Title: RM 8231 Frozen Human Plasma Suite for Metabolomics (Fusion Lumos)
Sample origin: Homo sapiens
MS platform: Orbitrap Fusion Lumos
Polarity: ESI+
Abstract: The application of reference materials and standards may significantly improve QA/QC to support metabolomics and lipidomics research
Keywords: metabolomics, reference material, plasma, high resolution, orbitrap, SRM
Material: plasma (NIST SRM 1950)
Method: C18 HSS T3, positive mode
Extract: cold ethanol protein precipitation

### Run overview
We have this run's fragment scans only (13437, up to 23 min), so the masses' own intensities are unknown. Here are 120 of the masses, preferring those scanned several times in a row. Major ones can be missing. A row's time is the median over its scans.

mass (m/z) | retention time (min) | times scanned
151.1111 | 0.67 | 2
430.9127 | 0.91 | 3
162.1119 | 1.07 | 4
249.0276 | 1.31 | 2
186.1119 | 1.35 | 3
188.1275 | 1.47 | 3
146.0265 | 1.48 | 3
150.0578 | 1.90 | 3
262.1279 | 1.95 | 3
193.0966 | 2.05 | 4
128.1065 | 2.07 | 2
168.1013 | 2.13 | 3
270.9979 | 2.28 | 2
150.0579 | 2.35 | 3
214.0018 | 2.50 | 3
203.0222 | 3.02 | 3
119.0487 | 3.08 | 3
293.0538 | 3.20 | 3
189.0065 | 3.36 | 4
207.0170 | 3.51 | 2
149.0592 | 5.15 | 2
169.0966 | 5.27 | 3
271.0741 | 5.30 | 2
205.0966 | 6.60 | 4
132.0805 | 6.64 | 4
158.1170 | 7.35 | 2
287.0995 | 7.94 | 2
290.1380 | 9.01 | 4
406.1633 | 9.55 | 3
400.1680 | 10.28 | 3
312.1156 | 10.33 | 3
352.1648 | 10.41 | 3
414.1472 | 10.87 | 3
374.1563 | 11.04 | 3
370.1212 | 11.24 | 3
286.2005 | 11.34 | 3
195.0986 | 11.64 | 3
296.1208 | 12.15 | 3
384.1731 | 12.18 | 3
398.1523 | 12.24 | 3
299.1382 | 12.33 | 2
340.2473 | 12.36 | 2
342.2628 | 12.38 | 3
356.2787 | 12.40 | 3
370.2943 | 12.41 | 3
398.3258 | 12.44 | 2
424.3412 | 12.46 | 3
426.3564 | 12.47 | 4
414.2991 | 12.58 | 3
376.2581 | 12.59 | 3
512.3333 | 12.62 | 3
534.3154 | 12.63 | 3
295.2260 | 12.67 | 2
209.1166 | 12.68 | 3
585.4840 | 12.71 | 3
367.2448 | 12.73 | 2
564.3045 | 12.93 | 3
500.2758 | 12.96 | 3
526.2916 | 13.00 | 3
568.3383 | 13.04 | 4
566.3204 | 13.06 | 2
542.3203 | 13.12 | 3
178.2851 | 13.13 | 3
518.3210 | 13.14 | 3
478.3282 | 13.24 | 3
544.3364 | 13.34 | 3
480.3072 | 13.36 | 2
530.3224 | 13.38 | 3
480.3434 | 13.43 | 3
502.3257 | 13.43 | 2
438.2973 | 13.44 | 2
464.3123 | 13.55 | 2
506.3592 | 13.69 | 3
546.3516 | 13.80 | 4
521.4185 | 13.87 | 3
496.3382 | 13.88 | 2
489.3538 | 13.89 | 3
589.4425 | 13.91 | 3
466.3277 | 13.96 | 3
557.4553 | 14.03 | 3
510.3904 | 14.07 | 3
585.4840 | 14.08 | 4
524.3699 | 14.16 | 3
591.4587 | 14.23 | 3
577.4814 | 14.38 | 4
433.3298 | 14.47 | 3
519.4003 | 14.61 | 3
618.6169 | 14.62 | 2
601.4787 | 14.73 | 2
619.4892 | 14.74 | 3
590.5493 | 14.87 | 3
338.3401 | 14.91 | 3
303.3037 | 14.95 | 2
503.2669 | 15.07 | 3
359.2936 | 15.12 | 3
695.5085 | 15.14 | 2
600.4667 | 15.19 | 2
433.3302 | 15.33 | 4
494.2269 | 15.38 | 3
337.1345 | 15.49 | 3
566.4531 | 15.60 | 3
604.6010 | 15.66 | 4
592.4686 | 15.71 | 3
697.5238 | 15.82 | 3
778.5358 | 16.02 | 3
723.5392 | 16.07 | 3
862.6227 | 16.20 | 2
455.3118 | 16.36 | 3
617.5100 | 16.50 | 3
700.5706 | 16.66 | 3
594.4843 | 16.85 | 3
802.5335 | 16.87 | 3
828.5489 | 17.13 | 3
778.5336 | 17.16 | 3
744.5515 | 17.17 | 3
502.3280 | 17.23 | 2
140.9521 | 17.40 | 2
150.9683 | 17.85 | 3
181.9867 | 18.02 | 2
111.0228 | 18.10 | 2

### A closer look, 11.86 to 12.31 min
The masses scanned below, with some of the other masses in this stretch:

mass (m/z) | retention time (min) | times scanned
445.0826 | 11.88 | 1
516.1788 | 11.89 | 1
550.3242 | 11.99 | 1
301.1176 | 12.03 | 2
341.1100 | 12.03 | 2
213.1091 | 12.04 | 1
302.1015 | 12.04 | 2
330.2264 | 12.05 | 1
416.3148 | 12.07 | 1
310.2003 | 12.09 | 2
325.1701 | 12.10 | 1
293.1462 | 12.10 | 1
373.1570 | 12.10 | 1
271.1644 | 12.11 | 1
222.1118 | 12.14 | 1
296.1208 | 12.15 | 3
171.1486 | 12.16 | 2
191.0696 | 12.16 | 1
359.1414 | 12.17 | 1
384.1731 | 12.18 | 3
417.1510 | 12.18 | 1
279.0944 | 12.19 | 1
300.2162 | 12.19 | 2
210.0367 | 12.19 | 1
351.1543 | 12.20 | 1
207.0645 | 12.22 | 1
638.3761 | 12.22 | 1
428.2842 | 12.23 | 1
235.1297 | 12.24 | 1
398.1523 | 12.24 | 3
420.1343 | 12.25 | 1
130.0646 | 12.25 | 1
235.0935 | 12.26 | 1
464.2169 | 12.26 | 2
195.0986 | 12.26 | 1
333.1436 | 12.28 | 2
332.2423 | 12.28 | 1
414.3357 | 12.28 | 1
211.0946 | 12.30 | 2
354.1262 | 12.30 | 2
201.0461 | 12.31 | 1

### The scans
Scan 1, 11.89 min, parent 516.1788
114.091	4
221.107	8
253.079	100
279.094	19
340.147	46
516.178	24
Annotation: Ion C25H30N3O7S+, likely [M+H]+ of C25H29N3O7S; structure open. Class: Benzothiazepines.
Peak assignments:
516.178 precursor
340.147 C21H24O2S+•
279.094 C17H15N2S+
253.079 C15H13N2S+
Candidates for C25H29N3O7S [M+H]+, with the chance of each:
O=C(O)C1OC(OCCN2CCN(C3=Nc4ccccc4Sc4ccccc43)CC2)C(O)C(O)C1O (in silico) 0.22
not listed 0.78

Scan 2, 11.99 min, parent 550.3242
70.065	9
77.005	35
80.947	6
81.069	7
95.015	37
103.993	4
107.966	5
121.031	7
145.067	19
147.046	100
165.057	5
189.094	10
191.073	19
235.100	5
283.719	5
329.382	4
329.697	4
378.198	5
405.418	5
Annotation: By mass alone: 81.069 C6H9+, 70.065 C4H8N+. Formula: undetermined. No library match.

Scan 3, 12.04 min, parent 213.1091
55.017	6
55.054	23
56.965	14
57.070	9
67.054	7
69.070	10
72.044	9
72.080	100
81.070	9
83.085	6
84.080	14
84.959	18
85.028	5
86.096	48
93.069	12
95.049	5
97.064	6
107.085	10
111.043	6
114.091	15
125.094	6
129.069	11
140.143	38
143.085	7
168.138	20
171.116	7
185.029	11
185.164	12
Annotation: By mass alone: 84.080 C5H10N+, 83.085 C6H11+, 72.080 C4H10N+, 69.070 C5H9+, 57.070 C4H9+, 55.054 C4H7+. Formula: undetermined. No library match.

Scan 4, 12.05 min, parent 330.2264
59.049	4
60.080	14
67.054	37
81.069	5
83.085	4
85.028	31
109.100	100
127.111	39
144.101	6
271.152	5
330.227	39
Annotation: Ion C17H32NO5+, likely [M+H]+ of C17H31NO5; structure open.
Peak assignments:
330.227 precursor
271.152 C14H23O5+
144.101 C7H14NO2+
127.111 C8H15O+
109.100 C8H13+
85.028 C4H5O2+
81.069 C6H9+
67.054 C5H7+
60.080 C3H10N+

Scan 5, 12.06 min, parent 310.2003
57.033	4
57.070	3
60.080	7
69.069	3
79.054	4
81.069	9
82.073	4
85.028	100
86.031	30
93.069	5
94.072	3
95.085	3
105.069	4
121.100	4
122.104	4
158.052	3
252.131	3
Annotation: Composition C17H28NO4+; not identified further.
Peak assignments:
121.100 C9H13+
105.069 C8H9+
93.069 C7H9+
85.028 C4H5O2+
81.069 C6H9+
79.054 C6H7+
60.080 C3H10N+

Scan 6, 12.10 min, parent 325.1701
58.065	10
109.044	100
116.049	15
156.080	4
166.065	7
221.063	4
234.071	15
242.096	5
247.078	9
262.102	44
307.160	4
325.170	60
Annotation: Citalopram, C20H21FN2O, [M+H]+, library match (level 2). SMILES O1Cc2cc(C#N)ccc2C1(CCCN(C)C)c1ccc(F)cc1.
Peak assignments:
325.170 precursor
307.160 C20H20FN2+
262.102 C18H13FN+
242.096 C15H13FNO+
116.049 C8H6N+
109.044 C7H6F+ fluorobenzyl
58.065 C3H8N+ dimethyliminium

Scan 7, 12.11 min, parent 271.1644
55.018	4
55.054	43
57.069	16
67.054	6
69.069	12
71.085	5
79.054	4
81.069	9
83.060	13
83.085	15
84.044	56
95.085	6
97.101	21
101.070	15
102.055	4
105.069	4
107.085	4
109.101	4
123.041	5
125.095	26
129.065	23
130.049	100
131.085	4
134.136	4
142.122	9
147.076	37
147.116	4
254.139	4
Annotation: [M+H]+ of FA 8:1 amide of glutamine, C13H22N2O4; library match, given at the level the spectrum supports.
Peak assignments:
147.076 C5H11N2O3+
142.122 C8H16NO+
130.049 C5H8NO3+
129.065 C5H9N2O2+
125.095 C8H13O+
107.085 C8H11+
102.055 C4H8NO2+
101.070 C4H9N2O+
97.101 C7H13+
84.044 C4H6NO+
83.085 C6H11+
83.060 C4H7N2+
81.069 C6H9+
79.054 C6H7+
69.069 C5H9+
67.054 C5H7+
55.054 C4H7+
55.018 C3H3O+

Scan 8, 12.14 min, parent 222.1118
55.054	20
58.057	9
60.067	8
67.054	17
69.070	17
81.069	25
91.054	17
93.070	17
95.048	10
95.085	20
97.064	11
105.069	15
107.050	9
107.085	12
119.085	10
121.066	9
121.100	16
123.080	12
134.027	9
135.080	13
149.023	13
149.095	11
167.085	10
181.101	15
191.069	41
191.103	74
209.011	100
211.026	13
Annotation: Best ion formula, uncertain: C12H16NO3+.
Peak assignments:
191.069 C11H11O3+
149.095 C10H13O+
149.023 C8H5O3+
135.080 C9H11O+
123.080 C8H11O+
121.100 C9H13+
119.085 C9H11+
107.085 C8H11+
105.069 C8H9+
97.064 C6H9O+
95.085 C7H11+
95.048 C6H7O+
93.070 C7H9+
91.054 C7H7+
81.069 C6H9+
69.070 C5H9+
67.054 C5H7+
55.054 C4H7+

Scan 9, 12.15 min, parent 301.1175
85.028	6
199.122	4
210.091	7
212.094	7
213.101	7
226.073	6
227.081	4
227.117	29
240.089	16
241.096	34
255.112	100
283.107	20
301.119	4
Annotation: Ion C16H17N2O4+, likely [M+H]+ of C16H16N2O4; structure open.
Peak assignments:
301.119 precursor
283.107 C16H15N2O3+
255.112 C15H15N2O2+
241.096 C14H13N2O2+
240.089 C14H12N2O2+•
227.117 C14H15N2O+
213.101 C13H13N2O+
210.091 C14H12NO+
199.122 C13H15N2+
85.028 C4H5O2+
Candidates for C16H16N2O4 [M+H]+, with the chance of each:
C=CC1=C(C)C(=CC2=C(C)C(=CCC(=O)O)C(=O)N2)NC1=O (in silico) 0.05
C=CC1=C(C)C(=O)NC1=CC1=C(C)C(=CCC(=O)O)C(=O)N1 (in silico) 0.05
not listed 0.90

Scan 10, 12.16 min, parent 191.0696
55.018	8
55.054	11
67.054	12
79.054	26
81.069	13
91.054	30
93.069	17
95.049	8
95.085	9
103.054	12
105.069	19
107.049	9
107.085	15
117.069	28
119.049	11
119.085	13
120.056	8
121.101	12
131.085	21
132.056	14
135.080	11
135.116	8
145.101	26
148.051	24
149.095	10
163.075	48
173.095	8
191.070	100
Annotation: Composition C11H11O3+; not identified further.
Peak assignments:
191.070 precursor
163.075 C10H11O2+
148.051 C9H8O2+•
135.080 C9H11O+
132.056 C9H8O+•
120.056 C8H8O+•
119.085 C9H11+
119.049 C8H7O+
117.069 C9H9+
107.085 C8H11+
107.049 C7H7O+
105.069 C8H9+
103.054 C8H7+
95.049 C6H7O+
93.069 C7H9+
91.054 C7H7+
79.054 C6H7+
67.054 C5H7+
55.054 C4H7+
55.018 C3H3O+

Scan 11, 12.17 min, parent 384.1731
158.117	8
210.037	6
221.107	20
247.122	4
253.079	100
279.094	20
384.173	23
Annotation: [M+H]+ of Quetiapine (C21H25N3O2S); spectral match. c1cccc2c1C(N1CCN(CCOCCO)CC1)=Nc1ccccc1S2.
Peak assignments:
384.173 precursor
279.094 C17H15N2S+
253.079 C15H13N2S+
247.122 C17H15N2+
221.107 C15H13N2+
210.037 C13H8NS+ from *C1=Nc2ccccc2Sc2ccccc21
158.117 C8H16NO2+

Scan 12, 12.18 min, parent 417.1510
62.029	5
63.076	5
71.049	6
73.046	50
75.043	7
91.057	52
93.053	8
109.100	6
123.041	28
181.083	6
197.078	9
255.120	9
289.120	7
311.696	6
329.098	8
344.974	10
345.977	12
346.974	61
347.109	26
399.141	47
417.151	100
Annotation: Best ion formula, uncertain: C20H26NaO8+.

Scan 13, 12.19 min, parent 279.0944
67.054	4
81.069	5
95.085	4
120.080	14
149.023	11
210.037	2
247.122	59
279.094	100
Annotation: Composition C17H15N2S+; not identified further. This ion alone may not settle the call.
Peak assignments:
279.094 precursor
247.122 C17H15N2+
210.037 C13H8NS+
120.080 C8H10N+
81.069 C6H9+
67.054 C5H7+

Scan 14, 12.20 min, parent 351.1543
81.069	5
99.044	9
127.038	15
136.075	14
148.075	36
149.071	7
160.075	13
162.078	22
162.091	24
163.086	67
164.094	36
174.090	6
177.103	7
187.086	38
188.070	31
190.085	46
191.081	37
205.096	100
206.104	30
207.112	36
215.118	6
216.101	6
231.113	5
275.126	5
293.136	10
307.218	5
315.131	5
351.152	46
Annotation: Composition C17H23N2O6+; not identified further. This ion alone may not settle the call.
Peak assignments:
351.152 precursor
315.131 C17H19N2O4+
293.136 C16H21O5+
275.126 C16H19O4+
216.101 C13H14NO2+
207.112 C11H15N2O2+
206.104 C11H14N2O2+•
205.096 C11H13N2O2+
191.081 C10H11N2O2+
190.085 C11H12NO2+
188.070 C11H10NO2+
187.086 C11H11N2O+
174.090 C11H12NO+
164.094 C9H12N2O+•
163.086 C9H11N2O+
162.091 C10H12NO+
162.078 C9H10N2O+•
160.075 C10H10NO+
149.071 C8H9N2O+
148.075 C9H10NO+
136.075 C8H10NO+
127.038 C6H7O3+
99.044 C5H7O2+
81.069 C6H9+

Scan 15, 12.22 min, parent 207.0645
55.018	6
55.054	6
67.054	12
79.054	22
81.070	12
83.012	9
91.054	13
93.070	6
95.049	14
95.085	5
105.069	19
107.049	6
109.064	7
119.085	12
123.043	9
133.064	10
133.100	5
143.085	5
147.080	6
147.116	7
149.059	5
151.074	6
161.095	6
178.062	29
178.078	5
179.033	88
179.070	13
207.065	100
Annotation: Composition C11H11O4+; not identified further.
Peak assignments:
207.065 precursor
179.070 C10H11O3+
179.033 C9H7O4+
178.062 C10H10O3+•
151.074 C9H11O2+
149.059 C9H9O2+
133.064 C9H9O+
123.043 C7H7O2+
119.085 C9H11+
109.064 C7H9O+
107.049 C7H7O+
105.069 C8H9+
95.049 C6H7O+
93.070 C7H9+
91.054 C7H7+
83.012 C4H3O2+
79.054 C6H7+
67.054 C5H7+
55.054 C4H7+
55.018 C3H3O+

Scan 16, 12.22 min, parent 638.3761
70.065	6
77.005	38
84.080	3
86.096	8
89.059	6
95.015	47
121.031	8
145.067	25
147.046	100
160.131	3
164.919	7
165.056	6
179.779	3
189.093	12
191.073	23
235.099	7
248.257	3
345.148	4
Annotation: By mass alone: 89.059 C4H9O2+, 86.096 C5H12N+, 70.065 C4H8N+. Formula: undetermined. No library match.

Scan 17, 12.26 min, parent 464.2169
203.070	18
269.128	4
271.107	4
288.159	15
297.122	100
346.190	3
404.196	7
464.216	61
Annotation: Ion C26H30N3O5+, likely [M+H]+ of C26H29N3O5; structure open.
Peak assignments:
464.216 precursor
297.122 C17H17N2O3+
203.070 C12H11O3+

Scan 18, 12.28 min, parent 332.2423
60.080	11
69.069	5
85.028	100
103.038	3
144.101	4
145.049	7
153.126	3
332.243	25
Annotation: CAR 10:0;O, C17H33NO5, [M+H]+; acylcarnitine by its class-specific fragments.
Peak assignments:
332.243 precursor
145.049 C6H9O4+
85.028 C4H5O2+
69.069 C5H9+
60.080 C3H10N+

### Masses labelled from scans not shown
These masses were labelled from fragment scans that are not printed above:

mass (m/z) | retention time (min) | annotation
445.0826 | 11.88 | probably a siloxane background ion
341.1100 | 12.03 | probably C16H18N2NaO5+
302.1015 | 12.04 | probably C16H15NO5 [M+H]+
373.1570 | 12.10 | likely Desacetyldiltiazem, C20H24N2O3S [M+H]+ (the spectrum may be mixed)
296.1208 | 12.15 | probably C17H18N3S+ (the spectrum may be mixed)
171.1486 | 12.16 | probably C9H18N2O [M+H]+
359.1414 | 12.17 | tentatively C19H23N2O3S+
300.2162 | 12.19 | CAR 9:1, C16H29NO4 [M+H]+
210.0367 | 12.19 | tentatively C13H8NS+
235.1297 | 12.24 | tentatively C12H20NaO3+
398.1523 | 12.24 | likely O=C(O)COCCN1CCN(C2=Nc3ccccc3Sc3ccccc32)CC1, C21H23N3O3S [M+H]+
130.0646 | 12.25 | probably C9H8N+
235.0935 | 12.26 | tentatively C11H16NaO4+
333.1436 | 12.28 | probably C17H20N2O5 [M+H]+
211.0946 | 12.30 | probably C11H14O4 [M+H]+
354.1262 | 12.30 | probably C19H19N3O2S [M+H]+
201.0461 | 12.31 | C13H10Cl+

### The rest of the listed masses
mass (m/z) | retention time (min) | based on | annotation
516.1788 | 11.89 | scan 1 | probably C25H29N3O7S [M+H]+
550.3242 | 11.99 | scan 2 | not assigned
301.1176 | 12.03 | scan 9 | probably C16H16N2O4 [M+H]+
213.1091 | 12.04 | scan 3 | not assigned
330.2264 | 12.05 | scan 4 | probably C17H31NO5 [M+H]+
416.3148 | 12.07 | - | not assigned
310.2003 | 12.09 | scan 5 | C17H28NO4+
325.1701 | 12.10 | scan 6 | putatively Citalopram, C20H21FN2O [M+H]+
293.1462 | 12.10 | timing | probably [M+Na]+ of the molecule that gives 271.1644 (putatively FA 8:1 amide of glutamine)
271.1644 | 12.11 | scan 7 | putatively FA 8:1 amide of glutamine, C13H22N2O4 [M+H]+
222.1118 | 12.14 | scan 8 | tentatively C12H16NO3+
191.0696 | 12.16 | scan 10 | C11H11O3+
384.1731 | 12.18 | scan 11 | putatively Quetiapine, C21H25N3O2S [M+H]+
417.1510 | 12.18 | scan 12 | tentatively C20H26NaO8+
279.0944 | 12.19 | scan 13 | probably C17H15N2S+
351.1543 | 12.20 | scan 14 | probably C17H23N2O6+
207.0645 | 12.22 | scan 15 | C11H11O4+
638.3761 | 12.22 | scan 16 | not assigned
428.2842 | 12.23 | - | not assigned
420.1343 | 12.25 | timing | probably [M+Na]+ of the molecule that gives 398.1523 (likely O=C(O)COCCN1CCN(C2=Nc3ccccc3Sc3ccccc32)CC1)
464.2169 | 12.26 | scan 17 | probably C26H29N3O5 [M+H]+
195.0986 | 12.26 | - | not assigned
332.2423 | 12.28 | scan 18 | CAR 10:0;O, C17H33NO5 [M+H]+
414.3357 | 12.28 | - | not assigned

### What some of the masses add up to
- At 12.11 min, 2 masses probably come from one molecule, putatively FA 8:1 amide of glutamine (C13H22N2O4): 271.1644 [M+H]+ and 293.1462 [M+Na]+.
- At 12.24 min, 2 masses probably come from one molecule, likely O=C(O)COCCN1CCN(C2=Nc3ccccc3Sc3ccccc32)CC1 (C21H23N3O3S): 398.1523 [M+H]+ and 420.1343 [M+Na]+.